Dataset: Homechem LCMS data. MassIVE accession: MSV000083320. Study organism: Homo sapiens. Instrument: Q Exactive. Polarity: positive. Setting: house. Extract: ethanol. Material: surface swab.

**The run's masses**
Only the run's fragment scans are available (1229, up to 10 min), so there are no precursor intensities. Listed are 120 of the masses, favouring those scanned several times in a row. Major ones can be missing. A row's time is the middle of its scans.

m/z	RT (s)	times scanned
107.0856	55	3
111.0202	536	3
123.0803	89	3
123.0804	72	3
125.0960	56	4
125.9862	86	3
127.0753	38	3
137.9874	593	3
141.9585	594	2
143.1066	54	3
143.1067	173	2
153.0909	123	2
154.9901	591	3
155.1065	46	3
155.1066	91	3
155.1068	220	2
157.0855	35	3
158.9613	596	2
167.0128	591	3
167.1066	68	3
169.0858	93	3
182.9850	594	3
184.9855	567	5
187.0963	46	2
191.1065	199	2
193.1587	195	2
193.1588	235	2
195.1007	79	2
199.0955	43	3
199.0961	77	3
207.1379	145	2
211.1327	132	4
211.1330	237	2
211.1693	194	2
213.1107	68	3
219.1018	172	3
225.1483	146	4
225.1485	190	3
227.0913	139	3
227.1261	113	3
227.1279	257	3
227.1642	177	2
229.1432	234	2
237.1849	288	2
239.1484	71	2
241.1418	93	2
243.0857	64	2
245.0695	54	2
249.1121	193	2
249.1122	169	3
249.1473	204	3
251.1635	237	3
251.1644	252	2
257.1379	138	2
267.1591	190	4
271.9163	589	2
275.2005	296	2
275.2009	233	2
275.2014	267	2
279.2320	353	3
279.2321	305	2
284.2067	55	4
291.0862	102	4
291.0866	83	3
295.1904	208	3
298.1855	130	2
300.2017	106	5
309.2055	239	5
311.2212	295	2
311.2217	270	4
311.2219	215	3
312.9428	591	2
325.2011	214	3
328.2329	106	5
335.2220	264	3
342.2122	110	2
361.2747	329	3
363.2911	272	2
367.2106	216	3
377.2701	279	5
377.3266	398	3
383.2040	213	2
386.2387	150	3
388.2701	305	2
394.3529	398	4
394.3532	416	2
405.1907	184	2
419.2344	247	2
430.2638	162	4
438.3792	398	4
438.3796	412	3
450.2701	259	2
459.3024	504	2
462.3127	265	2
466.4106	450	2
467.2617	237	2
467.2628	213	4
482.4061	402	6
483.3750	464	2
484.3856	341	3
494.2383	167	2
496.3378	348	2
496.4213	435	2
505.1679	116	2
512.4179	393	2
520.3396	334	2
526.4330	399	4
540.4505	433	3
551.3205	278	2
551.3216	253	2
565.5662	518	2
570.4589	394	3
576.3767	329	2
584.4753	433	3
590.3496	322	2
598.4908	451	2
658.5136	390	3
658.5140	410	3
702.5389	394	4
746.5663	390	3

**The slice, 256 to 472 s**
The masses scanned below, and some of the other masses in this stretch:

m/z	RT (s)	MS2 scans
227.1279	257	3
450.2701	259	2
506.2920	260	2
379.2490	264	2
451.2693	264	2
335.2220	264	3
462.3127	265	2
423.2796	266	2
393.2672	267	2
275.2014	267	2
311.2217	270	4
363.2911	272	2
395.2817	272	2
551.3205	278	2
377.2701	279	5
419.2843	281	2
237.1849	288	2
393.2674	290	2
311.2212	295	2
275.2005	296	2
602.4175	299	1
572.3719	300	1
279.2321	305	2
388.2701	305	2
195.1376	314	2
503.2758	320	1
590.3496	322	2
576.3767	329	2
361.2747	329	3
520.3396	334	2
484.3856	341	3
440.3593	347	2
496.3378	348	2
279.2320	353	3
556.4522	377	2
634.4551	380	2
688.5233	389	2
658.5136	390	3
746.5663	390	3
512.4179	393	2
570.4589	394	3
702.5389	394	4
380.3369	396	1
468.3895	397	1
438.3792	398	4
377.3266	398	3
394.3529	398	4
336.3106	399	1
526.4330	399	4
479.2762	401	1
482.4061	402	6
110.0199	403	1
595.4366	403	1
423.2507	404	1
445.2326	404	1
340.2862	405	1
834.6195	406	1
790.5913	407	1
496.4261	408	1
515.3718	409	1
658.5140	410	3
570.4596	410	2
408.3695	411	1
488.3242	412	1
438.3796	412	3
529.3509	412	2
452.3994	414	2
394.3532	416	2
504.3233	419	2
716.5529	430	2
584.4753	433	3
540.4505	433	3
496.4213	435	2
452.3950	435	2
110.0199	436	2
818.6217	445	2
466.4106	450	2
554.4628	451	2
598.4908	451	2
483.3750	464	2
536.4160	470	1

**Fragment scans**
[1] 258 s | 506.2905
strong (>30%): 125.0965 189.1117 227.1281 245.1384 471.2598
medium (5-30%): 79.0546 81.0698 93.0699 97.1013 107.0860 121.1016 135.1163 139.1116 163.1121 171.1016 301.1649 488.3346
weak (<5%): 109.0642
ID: Small ions: 171.1016 C9H15O3+, 163.1121 C11H15O+, 139.1116 C9H15O+, 135.1163 C10H15+, 125.0965 C8H13O+, 121.1016 C9H13+, 107.0860 C8H11+, 97.1013 C7H13+, 93.0699 C7H9+, 81.0698 C6H9+, 79.0546 C6H7+.

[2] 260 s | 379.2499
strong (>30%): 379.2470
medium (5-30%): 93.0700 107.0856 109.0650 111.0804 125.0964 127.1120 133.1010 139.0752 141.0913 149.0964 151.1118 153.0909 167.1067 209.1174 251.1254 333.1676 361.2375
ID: Ion C22H35O5+, likely [M+H]+ of C22H34O5; structure open.
Fragment ions:
  93.0700: C7H9+
  107.0856: C8H11+
  109.0650: C7H9O+
  111.0804: C7H11O+
  125.0964: C8H13O+
  127.1120: C8H15O+
  133.1010: C10H13+
  139.0752: C8H11O2+
  141.0913: C8H13O2+
  149.0964: C10H13O+
  151.1118: C10H15O+
  153.0909: C9H13O2+
  167.1067: C10H15O2+
  209.1174: C12H17O3+ (loss of C10H18O2)
  361.2375: C22H33O4+ (loss of H2O)
  379.2470: precursor

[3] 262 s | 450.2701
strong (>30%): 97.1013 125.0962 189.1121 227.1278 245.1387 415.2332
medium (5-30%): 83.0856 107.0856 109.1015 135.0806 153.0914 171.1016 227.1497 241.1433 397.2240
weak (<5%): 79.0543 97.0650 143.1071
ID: Tentative composition C21H40NO9+.
Fragment ions:
  79.0543: C6H7+
  83.0856: C6H11+
  97.0650: C6H9O+
  97.1013: C7H13+
  107.0856: C8H11+
  109.1015: C8H13+
  125.0962: C8H13O+
  135.0806: C9H11O+
  143.1071: C8H15O2+
  153.0914: C9H13O2+
  171.1016: C9H15O3+
  189.1121: C9H17O4+
  227.1278: C12H19O4+
  241.1433: C13H21O4+
  245.1387: C12H21O5+
  397.2240: C21H33O7+ (loss of 2 H2O + NH3)
  415.2332: C21H35O8+ (loss of H2O + NH3)

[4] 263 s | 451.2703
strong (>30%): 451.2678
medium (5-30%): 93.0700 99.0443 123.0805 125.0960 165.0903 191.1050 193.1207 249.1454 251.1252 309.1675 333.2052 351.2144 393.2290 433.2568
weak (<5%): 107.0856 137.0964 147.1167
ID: Small ions: 147.1167 C11H15+, 137.0964 C9H13O+, 125.0960 C8H13O+, 123.0805 C8H11O+, 107.0856 C8H11+, 99.0443 C5H7O2+, 93.0700 C7H9+.

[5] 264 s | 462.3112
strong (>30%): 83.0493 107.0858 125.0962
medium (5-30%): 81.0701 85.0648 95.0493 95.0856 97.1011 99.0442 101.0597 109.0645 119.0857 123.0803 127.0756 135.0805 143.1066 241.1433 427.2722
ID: Candidate ion formulas, none certain: C29H40N3O2+, score 0.67. If right, neutral C29H39N3O2, [M+H]+. If C29H40N3O2+: peaks explained: 427.2722 C29H35N2O+, 143.1066 C8H15O2+, 135.0805 C9H11O+, 127.0756 C7H11O2+, 125.0962 C8H13O+, 123.0803 C8H11O+, 119.0857 C9H11+, 109.0645 C7H9O+, 107.0858 C8H11+, 101.0597 C5H9O2+, 99.0442 C5H7O2+, 97.1011 C7H13+, 95.0856 C7H11+, 95.0493 C6H7O+, 85.0648 C5H9O+, 83.0493 C5H7O+, 81.0701 C6H9+.

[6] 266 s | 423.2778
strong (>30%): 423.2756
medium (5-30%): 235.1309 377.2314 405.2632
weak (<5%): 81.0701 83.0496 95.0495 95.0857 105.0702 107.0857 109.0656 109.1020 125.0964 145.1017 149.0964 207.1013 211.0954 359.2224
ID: Small ions: 149.0964 C10H13O+, 145.1017 C11H13+, 125.0964 C8H13O+, 107.0857 C8H11+, 105.0702 C8H9+, 95.0857 C7H11+, 95.0495 C6H7O+, 83.0496 C5H7O+, 81.0701 C6H9+.

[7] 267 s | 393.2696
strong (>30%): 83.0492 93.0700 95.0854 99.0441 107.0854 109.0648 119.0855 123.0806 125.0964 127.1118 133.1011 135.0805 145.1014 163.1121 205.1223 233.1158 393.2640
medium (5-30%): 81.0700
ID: Small ions: 163.1121 C11H15O+, 145.1014 C11H13+, 135.0805 C9H11O+, 133.1011 C10H13+, 127.1118 C8H15O+, 125.0964 C8H13O+, 123.0806 C8H11O+, 119.0855 C9H11+, 109.0648 C7H9O+, 107.0854 C8H11+, 99.0441 C5H7O2+, 95.0854 C7H11+, 93.0700 C7H9+, 83.0492 C5H7O+, 81.0700 C6H9+.

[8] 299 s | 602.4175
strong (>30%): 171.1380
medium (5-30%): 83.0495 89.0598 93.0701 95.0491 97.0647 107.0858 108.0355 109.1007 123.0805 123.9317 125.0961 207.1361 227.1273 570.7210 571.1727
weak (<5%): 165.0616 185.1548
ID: Small ions: 171.1380 C10H19O2+, 125.0961 C8H13O+, 123.0805 C8H11O+, 109.1007 C8H13+, 107.0858 C8H11+, 97.0647 C6H9O+, 95.0491 C6H7O+, 93.0701 C7H9+, 89.0598 C4H9O2+, 83.0495 C5H7O+.

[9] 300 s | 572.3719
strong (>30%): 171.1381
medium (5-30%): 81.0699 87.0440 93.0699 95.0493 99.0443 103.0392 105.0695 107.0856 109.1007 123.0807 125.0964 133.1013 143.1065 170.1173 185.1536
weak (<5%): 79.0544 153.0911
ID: Candidate ion formulas, none certain: C30H55NO7P+, score 0.52; C37H50NO4+, score 0.20. If right, neutral C30H54NO7P, [M+H]+. If C30H55NO7P+: fragment formulas: 185.1536 C11H21O2+, 171.1381 C10H19O2+, 170.1173 C9H16NO2+, 153.0911 C9H13O2+, 143.1065 C8H15O2+, 133.1013 C10H13+, 125.0964 C8H13O+, 123.0807 C8H11O+, 109.1007 C8H13+, 107.0856 C8H11+, 105.0695 C8H9+, 103.0392 C4H7O3+, 99.0443 C5H7O2+, 95.0493 C6H7O+, 93.0699 C7H9+, 87.0440 C4H7O2+, 81.0699 C6H9+, 79.0544 C6H7+.

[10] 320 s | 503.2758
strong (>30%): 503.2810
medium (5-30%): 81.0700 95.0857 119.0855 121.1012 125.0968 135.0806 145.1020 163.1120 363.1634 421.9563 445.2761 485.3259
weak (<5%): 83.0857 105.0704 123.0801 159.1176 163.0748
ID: Small ions: 163.1120 C11H15O+, 159.1176 C12H15+, 135.0806 C9H11O+, 125.0968 C8H13O+, 121.1012 C9H13+, 119.0855 C9H11+, 105.0704 C8H9+, 95.0857 C7H11+, 83.0857 C6H11+, 81.0700 C6H9+.

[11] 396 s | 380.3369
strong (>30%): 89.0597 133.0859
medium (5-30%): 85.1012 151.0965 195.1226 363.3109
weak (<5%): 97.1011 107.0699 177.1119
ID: [M+NH4]+ of C20H42O5; probably 3,6,9,12-Tetraoxatetracosan-1-ol, CCCCCCCCCCCCOCCOCCOCCOCCO or a near isomer. Class: Organooxygen compounds.
Fragment ions:
  85.1012: C6H13+
  107.0699: C4H11O3+
  151.0965: C6H15O4+
  195.1226: C8H19O5+ (loss of C12H27N)
  363.3109: C20H43O5+ (loss of NH3)

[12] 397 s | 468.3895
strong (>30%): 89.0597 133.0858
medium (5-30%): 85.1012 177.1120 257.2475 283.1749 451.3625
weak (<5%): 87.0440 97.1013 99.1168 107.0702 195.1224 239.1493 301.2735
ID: Ion C24H54NO7+, likely [M+NH4]+ of C24H50O7; structure open. Class: Organooxygen compounds.
Chance of each structure for C24H50O7 [M+NH4]+:
  Hexaethylene glycol monododecyl ether, CCCCCCCCCCCCOCCOCCOCCOCCOCCOCCO (0.38)
  CCCCCCCCCCC(C)OCCOCCOCCOCCOCCOCCO (in silico) (0.05)
  none of these (0.57)
Fragment ions:
  85.1012: C6H13+
  97.1013: C7H13+
  257.2475: C16H33O2+
  283.1749: C12H27O7+ (loss of C12H27N)
  451.3625: C24H51O7+ (loss of NH3)

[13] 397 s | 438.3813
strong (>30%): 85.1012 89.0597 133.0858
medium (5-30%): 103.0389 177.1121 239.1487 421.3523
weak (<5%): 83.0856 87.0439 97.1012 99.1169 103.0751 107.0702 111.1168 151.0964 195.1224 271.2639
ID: Ion C23H52NO6+, likely [M+NH4]+ of C23H48O6; structure open. Class: Organooxygen compounds. This scan alone may not settle the call.
Chance of each structure for C23H48O6 [M+NH4]+:
  2-[2-[2-[2-(2-tridecoxyethoxy)ethoxy]ethoxy]ethoxy]ethanol, CCCCCCCCCCCCCOCCOCCOCCOCCOCCO (0.24)
  none of these (0.76)
Fragment ions:
  85.1012: C6H13+
  103.0389: C4H7O3+
  195.1224: C8H19O5+
  239.1487: C10H23O6+ (loss of C13H29N)
  421.3523: C23H49O6+ (loss of NH3)

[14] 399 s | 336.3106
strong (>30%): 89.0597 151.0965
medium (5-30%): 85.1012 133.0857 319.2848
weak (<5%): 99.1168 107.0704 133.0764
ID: [M+NH4]+ of C18H38O4; probably Triethylene Glycol Monododecyl Ether, CCCCCCCCCCCCOCCOCCOCCO or a near isomer. Class: Organooxygen compounds.
Fragment ions:
  85.1012: C6H13+
  107.0704: C4H11O3+
  151.0965: C6H15O4+ (loss of C12H27N)
  319.2848: C18H39O4+ (loss of NH3)

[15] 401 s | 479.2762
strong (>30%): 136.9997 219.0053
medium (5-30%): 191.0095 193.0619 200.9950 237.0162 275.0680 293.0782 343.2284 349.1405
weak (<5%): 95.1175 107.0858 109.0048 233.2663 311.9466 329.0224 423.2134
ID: Candidate ion formulas, none certain: C23H44O8P+, score 0.65; C28H40NaO5+, score 0.14. If right, neutral C23H43O8P, [M+H]+. If C23H44O8P+: fragments: 423.2134 C19H36O8P+, 349.1405 C15H26O7P+, 343.2284 C22H31O3+, 293.0782 C11H18O7P+, 237.0162 C7H10O7P+, 219.0053 C7H8O6P+, 200.9950 C7H6O5P+, 193.0619 C7H14O4P+, 191.0095 C6H8O5P+, 136.9997 C3H6O4P+, 109.0048 C2H6O3P+, 107.0858 C8H11+.

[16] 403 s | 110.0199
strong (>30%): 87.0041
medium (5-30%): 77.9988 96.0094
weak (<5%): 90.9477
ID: Reads as inorganic or metal-containing ion.

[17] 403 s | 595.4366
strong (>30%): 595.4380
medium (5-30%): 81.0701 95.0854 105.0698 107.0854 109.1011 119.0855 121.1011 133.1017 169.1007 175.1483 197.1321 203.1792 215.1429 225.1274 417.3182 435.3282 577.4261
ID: Tentative composition C38H59O5+.
Fragment ions:
  81.0701: C6H9+
  95.0854: C7H11+
  105.0698: C8H9+
  107.0854: C8H11+
  109.1011: C8H13+
  119.0855: C9H11+
  121.1011: C9H13+
  133.1017: C10H13+
  169.1007: C13H13+
  175.1483: C13H19+
  197.1321: C15H17+
  203.1792: C15H23+
  215.1429: C15H19O+
  225.1274: C16H17O+
  577.4261: C38H57O4+ (loss of H2O)
  595.4380: precursor

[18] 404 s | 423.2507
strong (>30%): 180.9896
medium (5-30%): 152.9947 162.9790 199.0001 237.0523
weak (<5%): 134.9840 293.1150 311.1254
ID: [M+H]+ of C20H39O7P; best candidate, uncertain: dibutyl 2-dibutoxyphosphorylbutanedioate, CCCCOC(=O)CC(C(=O)OCCCC)P(=O)(OCCCC)OCCCC. Class: Organic phosphonic acids and derivatives.
Chance of each structure for C20H39O7P [M+H]+:
  dibutyl 2-dibutoxyphosphorylbutanedioate, CCCCOC(=O)CC(C(=O)OCCCC)P(=O)(OCCCC)OCCCC (0.63)
  none of these (0.37)
Fragment ions:
  152.9947: C3H6O5P+
  162.9790: C4H4O5P+
  180.9896: C4H6O6P+
  199.0001: C4H8O7P+
  237.0523: C8H14O6P+ (loss of C12H26O)

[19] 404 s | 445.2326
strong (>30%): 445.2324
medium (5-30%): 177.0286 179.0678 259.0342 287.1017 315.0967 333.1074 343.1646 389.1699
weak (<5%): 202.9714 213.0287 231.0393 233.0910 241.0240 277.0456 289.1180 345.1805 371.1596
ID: Elutes with scan 18, and together they fit one molecule, C20H39O7P, as [M+H]+ there and [M+Na]+ here. [M+Na]+ of C20H39O7P; best candidate, uncertain: dibutyl 2-dibutoxyphosphorylbutanedioate, CCCCOC(=O)CC(C(=O)OCCCC)P(=O)(OCCCC)OCCCC. Class: Organic phosphonic acids and derivatives.
Chance of each structure for C20H39O7P [M+Na]+:
  dibutyl 2-dibutoxyphosphorylbutanedioate, CCCCOC(=O)CC(C(=O)OCCCC)P(=O)(OCCCC)OCCCC (0.54)
  CC(C)COC(=O)CC(C(=O)OCC(C)C)P(=O)(OCC(C)C)OCC(C)C (in silico) (0.06)
  none of these (0.40)
Fragment ions:
  177.0286: C4H11NaO4P+
  179.0678: C8H12NaO3+
  202.9714: C4H5NaO6P+
  213.0287: C7H11NaO4P+
  231.0393: C7H13NaO5P+
  259.0342: C8H13NaO6P+ (loss of C12H26O)
  277.0456: C8H15NaO7P+ (loss of C12H24)
  287.1017: C11H21NaO5P+ (loss of C9H18O2)
  289.1180: C11H23NaO5P+ (loss of C9H16O2)
  315.0967: C12H21NaO6P+ (loss of C8H18O)
  333.1074: C12H23NaO7P+ (loss of C8H16)
  343.1646: C15H29NaO5P+ (loss of C5H10O2)
  345.1805: C15H31NaO5P+ (loss of C5H8O2)
  371.1596: C16H29NaO6P+ (loss of C4H10O)
  389.1699: C16H31NaO7P+ (loss of C4H8)
  445.2324: precursor

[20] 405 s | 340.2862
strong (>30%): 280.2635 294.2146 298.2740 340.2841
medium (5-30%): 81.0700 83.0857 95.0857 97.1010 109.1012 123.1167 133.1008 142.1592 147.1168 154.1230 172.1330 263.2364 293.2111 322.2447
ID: Tentative composition C20H38NO3+.
Fragment ions:
  81.0700: C6H9+
  83.0857: C6H11+
  95.0857: C7H11+
  97.1010: C7H13+
  109.1012: C8H13+
  123.1167: C9H15+
  133.1008: C10H13+
  142.1592: C9H20N+ (loss of C11H18O3)
  147.1168: C11H15+
  154.1230: C9H16NO+ (loss of C11H22O2)
  172.1330: C9H18NO2+ (loss of C11H20O)
  263.2364: C18H31O+ (loss of C2H7NO2)
  280.2635: C18H34NO+ (loss of C2H4O2)
  298.2740: C18H36NO2+ (loss of C2H2O)
  340.2841: precursor

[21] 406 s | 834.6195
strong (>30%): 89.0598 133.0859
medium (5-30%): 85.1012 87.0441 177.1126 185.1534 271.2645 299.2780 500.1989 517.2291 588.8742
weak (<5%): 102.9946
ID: Tentative composition C41H88NO15+. This scan alone may not settle the call.
Chance of each structure for C41H84O15 [M+NH4]+:
  CCCCCCCCCCCCCOCCOCCOCCOCCOCCOCCOCCOCCOCCOCCOCCOCCOCCOCCO (0.20)
  CC(C)CCCCCCCCCCOCCOCCOCCOCCOCCOCCOCCOCCOCCOCCOCCOCCOCCOCCO (0.03)
  none of these (0.77)
Fragment ions:
  85.1012: C6H13+
  87.0441: C4H7O2+
  89.0598: C4H9O2+
  133.0859: C6H13O3+
  177.1126: C8H17O4+
  185.1534: C11H21O2+
  271.2645: C17H35O2+

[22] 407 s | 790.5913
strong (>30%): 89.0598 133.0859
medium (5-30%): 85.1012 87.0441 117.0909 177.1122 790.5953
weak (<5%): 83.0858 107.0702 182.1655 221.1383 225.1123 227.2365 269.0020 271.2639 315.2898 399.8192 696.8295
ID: Ion C39H84NO14+, likely [M+NH4]+ of C39H80O14; structure open.
Chance of each structure for C39H80O14 [M+NH4]+:
  CCCCCCCCCCCCCOCCOCCOCCOCCOCCOCCOCCOCCOCCOCCOCCOCCOCCO (0.45)
  CC(C)CCCCCCCCCCOCCOCCOCCOCCOCCOCCOCCOCCOCCOCCOCCOCCOCCO (0.05)
  none of these (0.50)
Fragment ions:
  85.1012: C6H13+
  87.0441: C4H7O2+
  89.0598: C4H9O2+
  117.0909: C6H13O2+
  133.0859: C6H13O3+
  177.1122: C8H17O4+
  271.2639: C17H35O2+
  790.5953: precursor

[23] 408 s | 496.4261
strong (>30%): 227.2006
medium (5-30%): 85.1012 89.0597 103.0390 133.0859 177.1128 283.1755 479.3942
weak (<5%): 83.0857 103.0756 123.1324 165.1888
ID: Small ions: 133.0859 C6H13O3+, 103.0390 C4H7O3+, 89.0597 C4H9O2+, 85.1012 C6H13+.

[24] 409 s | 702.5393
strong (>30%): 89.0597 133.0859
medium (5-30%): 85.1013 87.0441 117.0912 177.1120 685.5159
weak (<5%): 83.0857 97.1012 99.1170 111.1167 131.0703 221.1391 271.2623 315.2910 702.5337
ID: Ion C35H76NO12+, likely [M+NH4]+ of C35H72O12; structure open. Class: Organooxygen compounds.
Chance of each structure for C35H72O12 [M+NH4]+:
  CCCCCCCCCCCCCOCCOCCOCCOCCOCCOCCOCCOCCOCCOCCOCCO (0.47)
  CC(C)CCCCCCCCCCOCCOCCOCCOCCOCCOCCOCCOCCOCCOCCOCCO (0.04)
  none of these (0.49)
Fragment ions:
  85.1013: C6H13+
  87.0441: C4H7O2+
  89.0597: C4H9O2+
  117.0912: C6H13O2+
  133.0859: C6H13O3+
  177.1120: C8H17O4+
  271.2623: C17H35O2+
  702.5337: precursor

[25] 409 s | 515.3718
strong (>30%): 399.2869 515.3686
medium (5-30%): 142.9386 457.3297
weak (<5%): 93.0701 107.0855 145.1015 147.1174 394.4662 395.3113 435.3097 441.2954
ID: Small ions: 147.1174 C11H15+, 145.1015 C11H13+, 107.0855 C8H11+, 93.0701 C7H9+.

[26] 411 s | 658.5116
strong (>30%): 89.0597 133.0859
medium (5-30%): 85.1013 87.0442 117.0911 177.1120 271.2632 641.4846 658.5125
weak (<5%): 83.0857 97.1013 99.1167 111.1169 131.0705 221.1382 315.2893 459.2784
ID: [M+NH4]+ of C33H68O11; a weak lead is C13-Alcohol-10-ethoxylate, CCCCCCCCCCCCCOCCOCCOCCOCCOCCOCCOCCOCCOCCOCCO or something close to it.
Chance of each structure for C33H68O11 [M+NH4]+:
  C13-Alcohol-10-ethoxylate, CCCCCCCCCCCCCOCCOCCOCCOCCOCCOCCOCCOCCOCCOCCO (0.41)
  CC(C)CCCCCCCCCCOCCOCCOCCOCCOCCOCCOCCOCCOCCOCCO (0.05)
  none of these (0.54)
Fragment ions:
  85.1013: C6H13+
  87.0442: C4H7O2+
  89.0597: C4H9O2+
  117.0911: C6H13O2+
  133.0859: C6H13O3+
  177.1120: C8H17O4+
  271.2632: C17H35O2+
  315.2893: C19H39O3+
  641.4846: C33H69O11+ (loss of NH3)
  658.5125: precursor

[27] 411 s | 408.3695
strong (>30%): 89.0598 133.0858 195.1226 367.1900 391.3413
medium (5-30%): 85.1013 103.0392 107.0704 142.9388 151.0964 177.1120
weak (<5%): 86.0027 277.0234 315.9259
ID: Ion C22H50NO5+, likely [M+NH4]+ of C22H46O5; structure open. Class: Organooxygen compounds.
Chance of each structure for C22H46O5 [M+NH4]+:
  2-[2-[2-(2-tetradecoxyethoxy)ethoxy]ethoxy]ethanol, CCCCCCCCCCCCCCOCCOCCOCCOCCO (0.49)
  CCCCCCCCCCC(C)CCOCCOCCOCCOCCO (in silico) (0.03)
  none of these (0.48)
Fragment ions:
  85.1013: C6H13+
  103.0392: C4H7O3+
  107.0704: C4H11O3+
  151.0964: C6H15O4+
  195.1226: C8H19O5+
  391.3413: C22H47O5+ (loss of NH3)

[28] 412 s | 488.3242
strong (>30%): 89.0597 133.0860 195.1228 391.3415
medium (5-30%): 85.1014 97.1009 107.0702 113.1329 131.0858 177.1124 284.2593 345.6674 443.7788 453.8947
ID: [M+NH4]+ of C22H46O8S; probably CCCCCCCCCCCCCCOCCOCCOCCOCCOS(=O)(=O)O or a near isomer. Class: Organic sulfuric acids and derivatives.
Fragment ions:
  85.1014: C6H13+
  89.0597: C4H9O2+
  97.1009: C7H13+
  107.0702: C4H11O3+
  113.1329: C8H17+
  131.0858: C10H11+
  133.0860: C6H13O3+
  177.1124: C8H17O4+
  195.1228: C8H19O5+
  391.3415: C22H47O5+ (loss of H3NO3S)

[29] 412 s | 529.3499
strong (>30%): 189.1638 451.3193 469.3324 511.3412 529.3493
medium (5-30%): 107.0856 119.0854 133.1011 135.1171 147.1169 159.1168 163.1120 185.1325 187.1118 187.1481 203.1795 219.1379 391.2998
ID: Tentative composition C30H50NaO6+. This scan alone may not settle the call.
Fragment ions:
  107.0856: C8H11+
  119.0854: C9H11+
  133.1011: C10H13+
  135.1171: C10H15+
  147.1169: C11H15+
  159.1168: C12H15+
  163.1120: C11H15O+
  185.1325: C14H17+
  187.1118: C13H15O+
  187.1481: C14H19+
  189.1638: C14H21+
  203.1795: C15H23+
  219.1379: C14H19O2+
  391.2998: C28H39O+
  469.3324: C30H45O4+
  511.3412: C30H48NaO5+ (loss of H2O)
  529.3493: precursor

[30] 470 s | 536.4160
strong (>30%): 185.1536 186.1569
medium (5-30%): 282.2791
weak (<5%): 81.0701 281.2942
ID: Tentative composition C28H58NO8+.
Chance of each structure for C28H54O8 [M+NH4]+:
  CCCCCCCCC(=O)OCCOCCOCCOCCOCCOC(=O)CCCCCCCC (0.10)
  none of these (0.90)
Fragment ions:
  185.1536: C11H21O2+
  282.2791: C18H36NO+

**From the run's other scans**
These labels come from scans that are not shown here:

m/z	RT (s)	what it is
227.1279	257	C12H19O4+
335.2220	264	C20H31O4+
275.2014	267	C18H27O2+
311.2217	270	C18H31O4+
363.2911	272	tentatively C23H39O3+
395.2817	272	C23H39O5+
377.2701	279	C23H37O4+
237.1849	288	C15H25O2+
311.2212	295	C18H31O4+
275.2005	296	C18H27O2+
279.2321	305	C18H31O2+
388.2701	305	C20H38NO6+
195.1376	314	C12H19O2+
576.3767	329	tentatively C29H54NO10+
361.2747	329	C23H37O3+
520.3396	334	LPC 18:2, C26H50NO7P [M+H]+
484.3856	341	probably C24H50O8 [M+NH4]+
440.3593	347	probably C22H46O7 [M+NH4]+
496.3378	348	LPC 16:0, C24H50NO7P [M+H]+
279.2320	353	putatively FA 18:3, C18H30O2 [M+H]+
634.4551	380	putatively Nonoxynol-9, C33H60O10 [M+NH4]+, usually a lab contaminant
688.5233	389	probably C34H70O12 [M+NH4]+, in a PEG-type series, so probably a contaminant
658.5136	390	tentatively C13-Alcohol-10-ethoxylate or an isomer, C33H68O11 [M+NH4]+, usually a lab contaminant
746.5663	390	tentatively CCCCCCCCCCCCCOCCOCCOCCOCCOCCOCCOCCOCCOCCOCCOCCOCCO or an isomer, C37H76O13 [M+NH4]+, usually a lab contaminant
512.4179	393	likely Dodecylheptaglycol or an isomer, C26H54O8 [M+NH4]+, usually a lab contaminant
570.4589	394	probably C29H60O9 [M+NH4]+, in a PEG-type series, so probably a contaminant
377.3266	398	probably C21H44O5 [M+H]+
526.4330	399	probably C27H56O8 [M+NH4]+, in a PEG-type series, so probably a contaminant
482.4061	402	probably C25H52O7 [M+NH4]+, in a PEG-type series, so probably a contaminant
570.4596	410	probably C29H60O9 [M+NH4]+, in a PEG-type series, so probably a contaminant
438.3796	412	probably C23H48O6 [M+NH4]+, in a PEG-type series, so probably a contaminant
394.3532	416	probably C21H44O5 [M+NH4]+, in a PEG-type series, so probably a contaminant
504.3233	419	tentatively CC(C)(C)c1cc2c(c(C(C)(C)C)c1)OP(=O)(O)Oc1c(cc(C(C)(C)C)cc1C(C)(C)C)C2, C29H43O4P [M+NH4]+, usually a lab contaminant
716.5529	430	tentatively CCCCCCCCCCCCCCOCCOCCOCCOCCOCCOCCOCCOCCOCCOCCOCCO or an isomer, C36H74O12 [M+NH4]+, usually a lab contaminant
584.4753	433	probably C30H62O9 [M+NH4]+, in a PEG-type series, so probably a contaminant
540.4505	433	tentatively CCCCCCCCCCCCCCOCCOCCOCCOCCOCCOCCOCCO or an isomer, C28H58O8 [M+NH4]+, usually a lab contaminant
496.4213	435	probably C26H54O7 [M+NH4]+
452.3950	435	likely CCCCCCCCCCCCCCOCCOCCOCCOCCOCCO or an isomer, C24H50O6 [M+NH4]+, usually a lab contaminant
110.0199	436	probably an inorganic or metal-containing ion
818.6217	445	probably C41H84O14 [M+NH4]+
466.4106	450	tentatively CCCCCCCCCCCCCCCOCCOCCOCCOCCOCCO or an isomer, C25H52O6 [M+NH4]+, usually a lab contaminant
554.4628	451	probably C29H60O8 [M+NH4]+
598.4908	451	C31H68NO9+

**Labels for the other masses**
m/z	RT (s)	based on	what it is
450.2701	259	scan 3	tentatively C21H40NO9+
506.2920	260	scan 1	not assigned
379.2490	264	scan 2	probably C22H34O5 [M+H]+
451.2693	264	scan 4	not assigned
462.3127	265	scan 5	not assigned
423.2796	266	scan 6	not assigned
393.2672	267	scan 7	not assigned
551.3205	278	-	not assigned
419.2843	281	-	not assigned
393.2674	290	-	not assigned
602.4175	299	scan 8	not assigned
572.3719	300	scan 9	not assigned
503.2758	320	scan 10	not assigned
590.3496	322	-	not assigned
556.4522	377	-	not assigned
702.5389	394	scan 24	probably C35H72O12 [M+NH4]+
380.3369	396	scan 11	likely 3,6,9,12-Tetraoxatetracosan-1-ol or an isomer, C20H42O5 [M+NH4]+, usually a lab contaminant
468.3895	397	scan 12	probably C24H50O7 [M+NH4]+
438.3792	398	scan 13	probably C23H48O6 [M+NH4]+, in a PEG-type series, so probably a contaminant
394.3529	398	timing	probably [M+NH4]+ of the molecule that gives 377.3266 (C21H44O5)
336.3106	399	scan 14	likely Triethylene Glycol Monododecyl Ether or an isomer, C18H38O4 [M+NH4]+, usually a lab contaminant
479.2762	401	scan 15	not assigned
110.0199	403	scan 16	probably an inorganic or metal-containing ion
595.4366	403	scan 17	tentatively C38H59O5+
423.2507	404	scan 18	tentatively dibutyl 2-dibutoxyphosphorylbutanedioate, C20H39O7P [M+H]+, usually a lab contaminant
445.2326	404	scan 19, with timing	probably [M+Na]+ of the molecule that gives 423.2507 (tentatively dibutyl 2-dibutoxyphosphorylbutanedioate), usually a lab contaminant
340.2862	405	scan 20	tentatively C20H38NO3+
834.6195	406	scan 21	tentatively C41H88NO15+
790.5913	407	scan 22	probably C39H80O14 [M+NH4]+
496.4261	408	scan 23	not assigned
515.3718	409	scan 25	not assigned
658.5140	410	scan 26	tentatively C13-Alcohol-10-ethoxylate or an isomer, C33H68O11 [M+NH4]+, usually a lab contaminant
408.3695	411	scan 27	probably C22H46O5 [M+NH4]+
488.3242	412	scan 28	likely CCCCCCCCCCCCCCOCCOCCOCCOCCOS(=O)(=O)O or an isomer, C22H46O8S [M+NH4]+, usually a lab contaminant
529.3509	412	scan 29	tentatively C30H50NaO6+
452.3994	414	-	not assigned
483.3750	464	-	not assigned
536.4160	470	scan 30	tentatively C28H58NO8+

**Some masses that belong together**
- At 398 s, 2 masses probably come from one molecule, C21H44O5: 377.3266 [M+H]+ and 394.3529 [M+NH4]+.
- At 404 s, 2 masses probably come from one molecule, tentatively dibutyl 2-dibutoxyphosphorylbutanedioate (C20H39O7P), usually a lab contaminant: 423.2507 [M+H]+ and 445.2326 [M+Na]+.